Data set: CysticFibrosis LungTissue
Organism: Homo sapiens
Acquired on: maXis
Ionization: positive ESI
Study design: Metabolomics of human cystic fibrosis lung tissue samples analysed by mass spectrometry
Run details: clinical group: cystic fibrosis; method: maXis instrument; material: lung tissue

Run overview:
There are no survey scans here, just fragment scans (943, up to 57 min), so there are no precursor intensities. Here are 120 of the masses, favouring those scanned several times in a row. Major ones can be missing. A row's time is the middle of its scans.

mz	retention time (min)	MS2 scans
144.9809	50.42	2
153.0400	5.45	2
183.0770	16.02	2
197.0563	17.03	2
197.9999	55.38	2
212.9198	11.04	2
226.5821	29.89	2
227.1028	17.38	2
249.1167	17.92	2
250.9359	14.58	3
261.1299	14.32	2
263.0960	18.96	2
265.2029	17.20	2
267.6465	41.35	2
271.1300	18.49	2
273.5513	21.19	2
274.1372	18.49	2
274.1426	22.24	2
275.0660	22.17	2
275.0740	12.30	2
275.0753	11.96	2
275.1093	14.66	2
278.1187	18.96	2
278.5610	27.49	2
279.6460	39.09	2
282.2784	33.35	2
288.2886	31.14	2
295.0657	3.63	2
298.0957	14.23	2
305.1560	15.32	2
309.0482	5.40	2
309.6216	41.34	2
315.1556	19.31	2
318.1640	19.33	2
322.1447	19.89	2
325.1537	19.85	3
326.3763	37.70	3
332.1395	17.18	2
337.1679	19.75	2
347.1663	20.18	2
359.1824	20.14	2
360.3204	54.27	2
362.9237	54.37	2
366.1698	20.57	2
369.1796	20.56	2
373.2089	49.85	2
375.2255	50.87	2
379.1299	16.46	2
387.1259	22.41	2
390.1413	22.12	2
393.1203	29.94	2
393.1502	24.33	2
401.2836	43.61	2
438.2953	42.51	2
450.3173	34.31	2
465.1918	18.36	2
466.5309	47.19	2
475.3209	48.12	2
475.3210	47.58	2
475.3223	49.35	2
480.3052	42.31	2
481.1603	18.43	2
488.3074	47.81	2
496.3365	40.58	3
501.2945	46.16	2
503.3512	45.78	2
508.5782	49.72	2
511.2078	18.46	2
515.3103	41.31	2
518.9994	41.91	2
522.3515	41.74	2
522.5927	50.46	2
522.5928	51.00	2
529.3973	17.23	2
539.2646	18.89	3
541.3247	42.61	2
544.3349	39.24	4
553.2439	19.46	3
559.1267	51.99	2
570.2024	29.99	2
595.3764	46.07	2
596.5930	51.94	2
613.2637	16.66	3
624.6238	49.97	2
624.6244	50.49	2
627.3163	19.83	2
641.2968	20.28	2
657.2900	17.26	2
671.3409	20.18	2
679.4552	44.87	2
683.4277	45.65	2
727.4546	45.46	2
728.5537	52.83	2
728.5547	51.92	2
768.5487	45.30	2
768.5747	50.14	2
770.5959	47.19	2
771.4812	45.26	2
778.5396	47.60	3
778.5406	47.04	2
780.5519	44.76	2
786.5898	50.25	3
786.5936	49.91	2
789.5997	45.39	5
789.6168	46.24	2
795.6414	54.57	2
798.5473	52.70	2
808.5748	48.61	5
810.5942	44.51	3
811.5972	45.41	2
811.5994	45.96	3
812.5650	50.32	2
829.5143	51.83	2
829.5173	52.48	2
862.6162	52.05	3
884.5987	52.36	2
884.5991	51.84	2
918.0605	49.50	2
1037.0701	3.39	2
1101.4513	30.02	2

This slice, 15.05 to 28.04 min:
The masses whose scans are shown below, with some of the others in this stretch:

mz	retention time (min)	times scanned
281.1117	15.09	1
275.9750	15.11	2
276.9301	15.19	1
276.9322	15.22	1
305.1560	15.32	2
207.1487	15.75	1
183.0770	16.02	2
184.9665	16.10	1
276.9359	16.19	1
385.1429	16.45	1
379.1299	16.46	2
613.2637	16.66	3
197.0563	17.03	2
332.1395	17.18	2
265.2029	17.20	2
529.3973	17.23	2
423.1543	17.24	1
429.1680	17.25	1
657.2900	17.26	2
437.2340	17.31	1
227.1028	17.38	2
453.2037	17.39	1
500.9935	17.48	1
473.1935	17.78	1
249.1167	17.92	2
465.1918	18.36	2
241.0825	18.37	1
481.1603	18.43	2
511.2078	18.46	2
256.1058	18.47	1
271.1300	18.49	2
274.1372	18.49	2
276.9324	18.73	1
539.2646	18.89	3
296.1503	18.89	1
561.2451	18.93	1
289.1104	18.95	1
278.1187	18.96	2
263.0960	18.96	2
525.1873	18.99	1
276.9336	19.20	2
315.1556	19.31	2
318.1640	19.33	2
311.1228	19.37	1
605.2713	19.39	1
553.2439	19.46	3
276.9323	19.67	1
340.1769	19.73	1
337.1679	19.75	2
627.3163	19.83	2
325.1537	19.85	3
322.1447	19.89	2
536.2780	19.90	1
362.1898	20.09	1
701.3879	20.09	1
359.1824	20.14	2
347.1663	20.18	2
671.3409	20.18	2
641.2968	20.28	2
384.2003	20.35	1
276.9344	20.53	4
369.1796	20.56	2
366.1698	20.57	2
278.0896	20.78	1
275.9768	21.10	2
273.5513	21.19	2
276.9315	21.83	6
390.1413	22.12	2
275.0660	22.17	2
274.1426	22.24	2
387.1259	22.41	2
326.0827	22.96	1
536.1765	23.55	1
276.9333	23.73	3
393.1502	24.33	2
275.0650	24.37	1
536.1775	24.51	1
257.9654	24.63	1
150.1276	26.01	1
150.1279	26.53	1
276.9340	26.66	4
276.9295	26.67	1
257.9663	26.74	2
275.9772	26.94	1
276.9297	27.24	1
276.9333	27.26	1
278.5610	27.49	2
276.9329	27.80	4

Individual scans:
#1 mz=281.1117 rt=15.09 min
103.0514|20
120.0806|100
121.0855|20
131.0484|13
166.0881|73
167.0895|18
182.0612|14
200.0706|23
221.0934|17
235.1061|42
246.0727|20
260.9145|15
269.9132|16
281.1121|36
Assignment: Tentatively Asp-Phe, NC(CC(=O)O)C(=O)NC(Cc1ccccc1)C(=O)O or a related isomer (C13H16N2O5, [M+H]+). Confidence 0.56. Class: Carboxylic acids and derivatives.
Peak assignments: 281.1121 = C13H17N2O5+ (precursor); 235.1061 = C12H15N2O3+ loss of CH2O2; 221.0934 = C11H13N2O3+ loss of C2H4O2; 200.0706 = C12H10NO2+; 182.0612 = C12H8NO+; 166.0881 = C9H12NO2+; 131.0484 = C9H7O+; 120.0806 = C8H10N+; 103.0514 = C3H7N2O2+

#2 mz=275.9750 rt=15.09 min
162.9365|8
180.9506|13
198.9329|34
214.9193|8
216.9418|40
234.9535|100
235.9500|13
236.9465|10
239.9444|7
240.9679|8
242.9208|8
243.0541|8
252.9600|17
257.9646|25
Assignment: Likely inorganic or metal-containing ion. This scan alone may not settle the call. Confidence 0.78.

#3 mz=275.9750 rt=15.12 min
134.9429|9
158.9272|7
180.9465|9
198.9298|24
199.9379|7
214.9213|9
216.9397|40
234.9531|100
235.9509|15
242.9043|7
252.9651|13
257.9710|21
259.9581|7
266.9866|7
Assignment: Likely inorganic or metal-containing ion. Confidence 0.80.

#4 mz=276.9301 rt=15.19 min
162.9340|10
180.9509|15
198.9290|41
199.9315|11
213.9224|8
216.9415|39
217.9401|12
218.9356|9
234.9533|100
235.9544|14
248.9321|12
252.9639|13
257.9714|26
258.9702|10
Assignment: Likely inorganic or metal-containing ion. Confidence 0.80.

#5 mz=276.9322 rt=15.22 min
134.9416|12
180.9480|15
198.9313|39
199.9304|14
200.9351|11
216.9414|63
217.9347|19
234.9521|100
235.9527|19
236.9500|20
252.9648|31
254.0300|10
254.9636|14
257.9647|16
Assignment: Likely inorganic or metal-containing ion. Confidence 0.80.

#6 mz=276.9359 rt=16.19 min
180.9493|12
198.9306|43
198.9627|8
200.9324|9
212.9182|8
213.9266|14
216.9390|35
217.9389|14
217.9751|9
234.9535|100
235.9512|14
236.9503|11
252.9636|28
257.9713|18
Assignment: Likely inorganic or metal-containing ion. Confidence 0.80.

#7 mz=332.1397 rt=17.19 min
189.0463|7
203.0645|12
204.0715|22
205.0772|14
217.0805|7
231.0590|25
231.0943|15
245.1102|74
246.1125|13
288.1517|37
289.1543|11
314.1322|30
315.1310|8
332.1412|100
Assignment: Likely formula C17H18FN3O3 ([M+H]+, ion C17H19FN3O3+). Confidence 1.00. Class: Quinolines and derivatives.
Peak assignments: 332.1412 = C17H19FN3O3+ (precursor); 314.1322 = C17H17FN3O2+ loss of H2O; 288.1517 = C16H19FN3O+ loss of CO2; 231.0590 = C12H8FN2O2+; 189.0463 = C10H6FN2O+

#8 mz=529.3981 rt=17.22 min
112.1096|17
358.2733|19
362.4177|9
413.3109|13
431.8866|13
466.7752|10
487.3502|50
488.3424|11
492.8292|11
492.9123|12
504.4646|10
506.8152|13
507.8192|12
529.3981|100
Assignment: Tentatively Rocuronium, C=CC[N+]1(C2CC3C4CCC5CC(O)C(N6CCOCC6)CC5(C)C4CCC3(C)C2OC(C)=O)CCCC1 (C32H53N2O4, [M]+).

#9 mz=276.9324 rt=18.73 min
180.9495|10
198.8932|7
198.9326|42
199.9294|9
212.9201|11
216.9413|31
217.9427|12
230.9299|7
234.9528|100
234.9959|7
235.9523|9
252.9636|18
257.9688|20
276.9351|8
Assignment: Likely inorganic or metal-containing ion. Confidence 0.80.

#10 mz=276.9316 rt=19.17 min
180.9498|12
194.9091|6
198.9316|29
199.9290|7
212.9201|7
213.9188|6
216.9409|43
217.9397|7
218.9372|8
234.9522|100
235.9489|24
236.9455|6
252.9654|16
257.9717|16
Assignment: Likely inorganic or metal-containing ion. Confidence 0.80.

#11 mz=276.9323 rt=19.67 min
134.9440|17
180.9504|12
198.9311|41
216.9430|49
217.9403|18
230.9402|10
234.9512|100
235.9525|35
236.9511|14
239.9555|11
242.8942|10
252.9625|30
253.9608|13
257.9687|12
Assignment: Likely inorganic or metal-containing ion. Confidence 0.80.

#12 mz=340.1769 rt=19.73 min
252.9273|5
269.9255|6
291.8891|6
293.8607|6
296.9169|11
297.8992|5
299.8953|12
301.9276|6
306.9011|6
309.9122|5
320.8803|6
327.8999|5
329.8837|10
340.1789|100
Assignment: Best ion formula, uncertain: C18H22N5O2+.

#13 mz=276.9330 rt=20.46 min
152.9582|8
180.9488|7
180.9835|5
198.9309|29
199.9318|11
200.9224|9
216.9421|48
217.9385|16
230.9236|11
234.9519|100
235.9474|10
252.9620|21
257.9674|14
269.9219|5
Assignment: Likely inorganic or metal-containing ion. Confidence 0.80.

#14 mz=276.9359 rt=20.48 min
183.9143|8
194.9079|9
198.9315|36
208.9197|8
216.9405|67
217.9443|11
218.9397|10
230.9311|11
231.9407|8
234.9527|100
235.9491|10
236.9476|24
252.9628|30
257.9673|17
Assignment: Likely inorganic or metal-containing ion. Confidence 0.80.

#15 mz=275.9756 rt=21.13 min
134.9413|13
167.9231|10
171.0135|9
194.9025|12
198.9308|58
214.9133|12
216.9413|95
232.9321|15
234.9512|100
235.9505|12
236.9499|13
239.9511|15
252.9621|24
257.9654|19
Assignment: Likely inorganic or metal-containing ion. Confidence 0.80.

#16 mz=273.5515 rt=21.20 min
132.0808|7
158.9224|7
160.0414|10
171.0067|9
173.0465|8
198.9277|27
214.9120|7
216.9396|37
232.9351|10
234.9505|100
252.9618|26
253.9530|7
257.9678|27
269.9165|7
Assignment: Likely inorganic or metal-containing ion. Confidence 0.80.

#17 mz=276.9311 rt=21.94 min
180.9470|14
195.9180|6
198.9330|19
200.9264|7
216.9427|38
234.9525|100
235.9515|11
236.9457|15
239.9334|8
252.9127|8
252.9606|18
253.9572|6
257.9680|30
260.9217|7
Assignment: Likely inorganic or metal-containing ion. Confidence 0.80.

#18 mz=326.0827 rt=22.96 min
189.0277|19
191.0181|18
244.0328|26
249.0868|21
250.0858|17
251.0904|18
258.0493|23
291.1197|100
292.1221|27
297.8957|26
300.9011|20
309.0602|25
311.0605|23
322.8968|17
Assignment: Tentatively Midazolam, Cc1ncc2n1-c1ccc(Cl)cc1C(c1ccccc1F)=NC2 (C18H13ClFN3, [M+H]+).

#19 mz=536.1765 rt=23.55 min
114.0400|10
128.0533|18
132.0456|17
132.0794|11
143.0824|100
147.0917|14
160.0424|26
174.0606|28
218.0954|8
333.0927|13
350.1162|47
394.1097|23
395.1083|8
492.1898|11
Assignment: Tentatively CCN1CCN(C(=O)NC(C(=O)NC(C(=O)O)C2NC(C(=O)O)C(C)(C)S2)c2ccccc2)C(=O)C1=O or a related isomer (C23H29N5O8S, [M+H]+). Confidence 0.51. Class: Carboxylic acids and derivatives.
Possible structures for C23H29N5O8S [M+H]+ (probability): CCN1CCN(C(=O)NC(C(=O)NC(C(=O)O)C2NC(C(=O)O)C(C)(C)S2)c2ccccc2)C(=O)C1=O (0.38); not listed (0.62)
Peak assignments: 492.1898 = C22H30N5O6S+ loss of CO2; 160.0424 = C6H10NO2S+; 147.0917 = C9H11N2+; 143.0824 = C6H11N2O2+; 132.0794 = C9H10N+; 132.0456 = C8H6NO+; 128.0533 = C6H10NS+

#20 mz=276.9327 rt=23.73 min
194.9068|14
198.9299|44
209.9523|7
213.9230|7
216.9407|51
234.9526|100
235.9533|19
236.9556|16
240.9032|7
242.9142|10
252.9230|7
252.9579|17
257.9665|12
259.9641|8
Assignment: Likely inorganic or metal-containing ion. Confidence 0.80.

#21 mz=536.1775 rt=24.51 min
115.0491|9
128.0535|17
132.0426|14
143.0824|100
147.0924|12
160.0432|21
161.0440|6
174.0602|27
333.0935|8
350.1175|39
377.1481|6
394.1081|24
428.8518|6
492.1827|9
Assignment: Tentatively CCN1CCN(C(=O)NC(C(=O)NC(C(=O)O)C2NC(C(=O)O)C(C)(C)S2)c2ccccc2)C(=O)C1=O or a related isomer (C23H29N5O8S, [M+H]+). Confidence 0.52. Class: Carboxylic acids and derivatives.
Possible structures for C23H29N5O8S [M+H]+ (probability): CCN1CCN(C(=O)NC(C(=O)NC(C(=O)O)C2NC(C(=O)O)C(C)(C)S2)c2ccccc2)C(=O)C1=O (0.39); not listed (0.61)
Peak assignments: 174.0602 = C7H12NO2S+; 160.0432 = C6H10NO2S+; 147.0924 = C9H11N2+; 143.0824 = C6H11N2O2+; 128.0535 = C6H10NS+

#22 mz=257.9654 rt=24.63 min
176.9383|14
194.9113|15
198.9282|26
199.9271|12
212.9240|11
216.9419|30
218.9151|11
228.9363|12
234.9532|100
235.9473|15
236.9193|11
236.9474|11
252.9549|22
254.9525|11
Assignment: Likely inorganic or metal-containing ion. Confidence 0.80.

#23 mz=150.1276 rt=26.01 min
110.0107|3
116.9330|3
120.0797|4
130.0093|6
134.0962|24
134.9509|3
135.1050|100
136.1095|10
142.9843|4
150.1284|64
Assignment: Best ion formula, uncertain: C10H16N+. Confidence 0.90.
Peak assignments: 150.1284 = C10H16N+ (precursor); 134.0962 = C9H12N+ loss of CH4; 120.0797 = C8H10N+ loss of C2H6

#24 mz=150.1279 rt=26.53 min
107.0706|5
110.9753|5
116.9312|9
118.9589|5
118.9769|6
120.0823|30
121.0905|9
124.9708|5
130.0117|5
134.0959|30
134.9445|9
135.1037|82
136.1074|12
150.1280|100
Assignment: Best ion formula, uncertain: C10H16N+. Confidence 0.90.
Peak assignments: 150.1280 = C10H16N+ (precursor); 134.0959 = C9H12N+ loss of CH4; 120.0823 = C8H10N+ loss of C2H6

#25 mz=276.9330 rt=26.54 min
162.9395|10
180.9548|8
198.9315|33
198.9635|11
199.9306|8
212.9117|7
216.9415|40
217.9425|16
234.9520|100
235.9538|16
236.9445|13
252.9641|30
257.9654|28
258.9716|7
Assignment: Likely inorganic or metal-containing ion. Confidence 0.80.

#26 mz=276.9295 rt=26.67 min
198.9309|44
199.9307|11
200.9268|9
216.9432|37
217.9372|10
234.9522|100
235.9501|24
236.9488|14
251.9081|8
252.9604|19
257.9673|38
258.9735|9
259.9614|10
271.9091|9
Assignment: Likely inorganic or metal-containing ion. Confidence 0.80.

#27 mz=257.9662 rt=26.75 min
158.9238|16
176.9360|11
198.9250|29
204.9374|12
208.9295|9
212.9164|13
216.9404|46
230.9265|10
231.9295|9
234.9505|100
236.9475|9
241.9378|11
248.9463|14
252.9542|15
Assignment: Likely inorganic or metal-containing ion. Confidence 0.80.

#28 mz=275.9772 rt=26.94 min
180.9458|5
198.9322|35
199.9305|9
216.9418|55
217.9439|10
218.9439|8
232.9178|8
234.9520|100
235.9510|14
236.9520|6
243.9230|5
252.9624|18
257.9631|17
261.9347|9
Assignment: Likely inorganic or metal-containing ion. Confidence 0.80.

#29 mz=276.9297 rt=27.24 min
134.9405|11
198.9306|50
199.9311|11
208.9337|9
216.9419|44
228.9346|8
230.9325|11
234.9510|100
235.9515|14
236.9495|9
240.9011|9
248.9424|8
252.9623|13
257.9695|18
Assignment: Likely inorganic or metal-containing ion. Confidence 0.80.

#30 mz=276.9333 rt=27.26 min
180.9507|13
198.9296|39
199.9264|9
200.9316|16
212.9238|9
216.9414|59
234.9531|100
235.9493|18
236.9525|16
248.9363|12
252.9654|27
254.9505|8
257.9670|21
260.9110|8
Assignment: Likely inorganic or metal-containing ion. Confidence 0.80.

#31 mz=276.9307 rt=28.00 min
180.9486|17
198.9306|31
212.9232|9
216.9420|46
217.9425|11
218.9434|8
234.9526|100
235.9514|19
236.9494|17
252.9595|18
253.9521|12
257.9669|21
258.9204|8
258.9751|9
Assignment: Likely inorganic or metal-containing ion. Confidence 0.80.

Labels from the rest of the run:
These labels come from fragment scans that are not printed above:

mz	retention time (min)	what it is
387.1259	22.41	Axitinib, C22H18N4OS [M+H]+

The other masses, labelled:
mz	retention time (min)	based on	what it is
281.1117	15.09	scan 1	tentatively Asp-Phe or an isomer, C13H16N2O5 [M+H]+
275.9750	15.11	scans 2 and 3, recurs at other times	probably an inorganic or metal-containing ion (perhaps background, or a peak's tail)
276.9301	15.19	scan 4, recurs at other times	probably an inorganic or metal-containing ion (perhaps background, or a peak's tail)
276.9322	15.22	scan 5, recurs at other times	probably an inorganic or metal-containing ion (perhaps background, or a peak's tail)
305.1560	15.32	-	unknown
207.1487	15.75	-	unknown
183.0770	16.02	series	likely an ethoxylated polymer, in a series with steps of C2H4O
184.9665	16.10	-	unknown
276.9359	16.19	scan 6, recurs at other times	probably an inorganic or metal-containing ion (perhaps background, or a peak's tail)
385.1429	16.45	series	likely an ethoxylated polymer, in a series with steps of C2H4O
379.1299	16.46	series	likely an ethoxylated polymer, in a series with steps of C2H4O
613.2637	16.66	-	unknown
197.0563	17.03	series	likely an ethoxylated polymer, in a series with steps of C2H4O
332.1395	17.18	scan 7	probably C17H18FN3O3 [M+H]+
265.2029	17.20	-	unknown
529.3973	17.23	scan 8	tentatively Rocuronium, C32H53N2O4 [M]+
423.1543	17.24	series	likely an ethoxylated polymer, in a series with steps of C2H4O
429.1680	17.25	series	likely an ethoxylated polymer, in a series with steps of C2H4O
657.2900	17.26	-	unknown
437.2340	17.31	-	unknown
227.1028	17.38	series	likely an ethoxylated polymer, in a series with steps of C2H4O
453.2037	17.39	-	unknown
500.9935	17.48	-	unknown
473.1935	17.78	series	likely an ethoxylated polymer, in a series with steps of C2H4O
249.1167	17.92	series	likely an ethoxylated polymer, in a series with steps of C2H4O
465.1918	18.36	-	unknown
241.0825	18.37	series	likely an ethoxylated polymer, in a series with steps of C2H4O
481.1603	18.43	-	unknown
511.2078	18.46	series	likely an ethoxylated polymer, in a series with steps of C2H4O
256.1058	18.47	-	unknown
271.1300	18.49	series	likely an ethoxylated polymer, in a series with steps of C2H4O
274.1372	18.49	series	likely an ethoxylated polymer, in a series with steps of C2H4O
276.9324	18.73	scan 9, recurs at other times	probably an inorganic or metal-containing ion (perhaps background, or a peak's tail)
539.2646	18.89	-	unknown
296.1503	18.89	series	likely an ethoxylated polymer, in a series with steps of C2H4O
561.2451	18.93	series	likely an ethoxylated polymer, in a series with steps of C2H4O
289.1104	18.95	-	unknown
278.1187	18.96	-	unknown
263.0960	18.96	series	likely an ethoxylated polymer, in a series with steps of C2H4O
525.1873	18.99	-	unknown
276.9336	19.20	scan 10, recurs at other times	probably an inorganic or metal-containing ion (perhaps background, or a peak's tail)
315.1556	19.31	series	likely an ethoxylated polymer, in a series with steps of C2H4O
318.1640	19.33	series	likely an ethoxylated polymer, in a series with steps of C2H4O
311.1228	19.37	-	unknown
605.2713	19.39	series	likely an ethoxylated polymer, in a series with steps of C2H4O
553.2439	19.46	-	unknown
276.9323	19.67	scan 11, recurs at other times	probably an inorganic or metal-containing ion (perhaps background, or a peak's tail)
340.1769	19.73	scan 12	tentatively C18H22N5O2+
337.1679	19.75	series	likely an ethoxylated polymer, in a series with steps of C2H4O
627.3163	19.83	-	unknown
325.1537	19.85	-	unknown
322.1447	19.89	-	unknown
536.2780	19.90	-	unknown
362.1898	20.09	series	likely an ethoxylated polymer, in a series with steps of C2H4O
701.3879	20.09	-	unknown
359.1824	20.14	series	likely an ethoxylated polymer, in a series with steps of C2H4O
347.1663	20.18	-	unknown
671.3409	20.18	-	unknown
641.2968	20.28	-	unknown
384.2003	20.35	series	likely an ethoxylated polymer, in a series with steps of C2H4O
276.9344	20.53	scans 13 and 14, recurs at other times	probably an inorganic or metal-containing ion (perhaps background, or a peak's tail)
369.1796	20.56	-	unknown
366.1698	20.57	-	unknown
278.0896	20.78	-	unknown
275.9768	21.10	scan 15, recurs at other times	probably an inorganic or metal-containing ion (perhaps background, or a peak's tail)
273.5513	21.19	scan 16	probably an inorganic or metal-containing ion
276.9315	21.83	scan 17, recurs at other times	probably an inorganic or metal-containing ion (perhaps background, or a peak's tail)
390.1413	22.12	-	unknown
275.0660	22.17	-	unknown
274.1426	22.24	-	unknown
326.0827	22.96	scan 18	tentatively Midazolam, C18H13ClFN3 [M+H]+
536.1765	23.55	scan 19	tentatively CCN1CCN(C(=O)NC(C(=O)NC(C(=O)O)C2NC(C(=O)O)C(C)(C)S2)c2ccccc2)C(=O)C1=O or an isomer, C23H29N5O8S [M+H]+
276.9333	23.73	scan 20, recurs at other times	probably an inorganic or metal-containing ion (perhaps background, or a peak's tail)
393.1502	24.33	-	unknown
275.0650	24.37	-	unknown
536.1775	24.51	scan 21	tentatively CCN1CCN(C(=O)NC(C(=O)NC(C(=O)O)C2NC(C(=O)O)C(C)(C)S2)c2ccccc2)C(=O)C1=O or an isomer, C23H29N5O8S [M+H]+
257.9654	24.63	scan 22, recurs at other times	probably an inorganic or metal-containing ion (perhaps background, or a peak's tail)
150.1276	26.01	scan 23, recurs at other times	tentatively C10H16N+ (perhaps background, or a peak's tail)
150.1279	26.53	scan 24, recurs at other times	tentatively C10H16N+ (perhaps background, or a peak's tail)
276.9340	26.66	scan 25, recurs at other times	probably an inorganic or metal-containing ion (perhaps background, or a peak's tail)
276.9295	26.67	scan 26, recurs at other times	probably an inorganic or metal-containing ion (perhaps background, or a peak's tail)
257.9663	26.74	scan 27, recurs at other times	probably an inorganic or metal-containing ion (perhaps background, or a peak's tail)
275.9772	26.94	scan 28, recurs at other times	probably an inorganic or metal-containing ion (perhaps background, or a peak's tail)
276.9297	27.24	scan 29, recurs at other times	probably an inorganic or metal-containing ion (perhaps background, or a peak's tail)
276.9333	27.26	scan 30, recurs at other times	probably an inorganic or metal-containing ion (perhaps background, or a peak's tail)
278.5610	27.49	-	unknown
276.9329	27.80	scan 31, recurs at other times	probably an inorganic or metal-containing ion (perhaps background, or a peak's tail)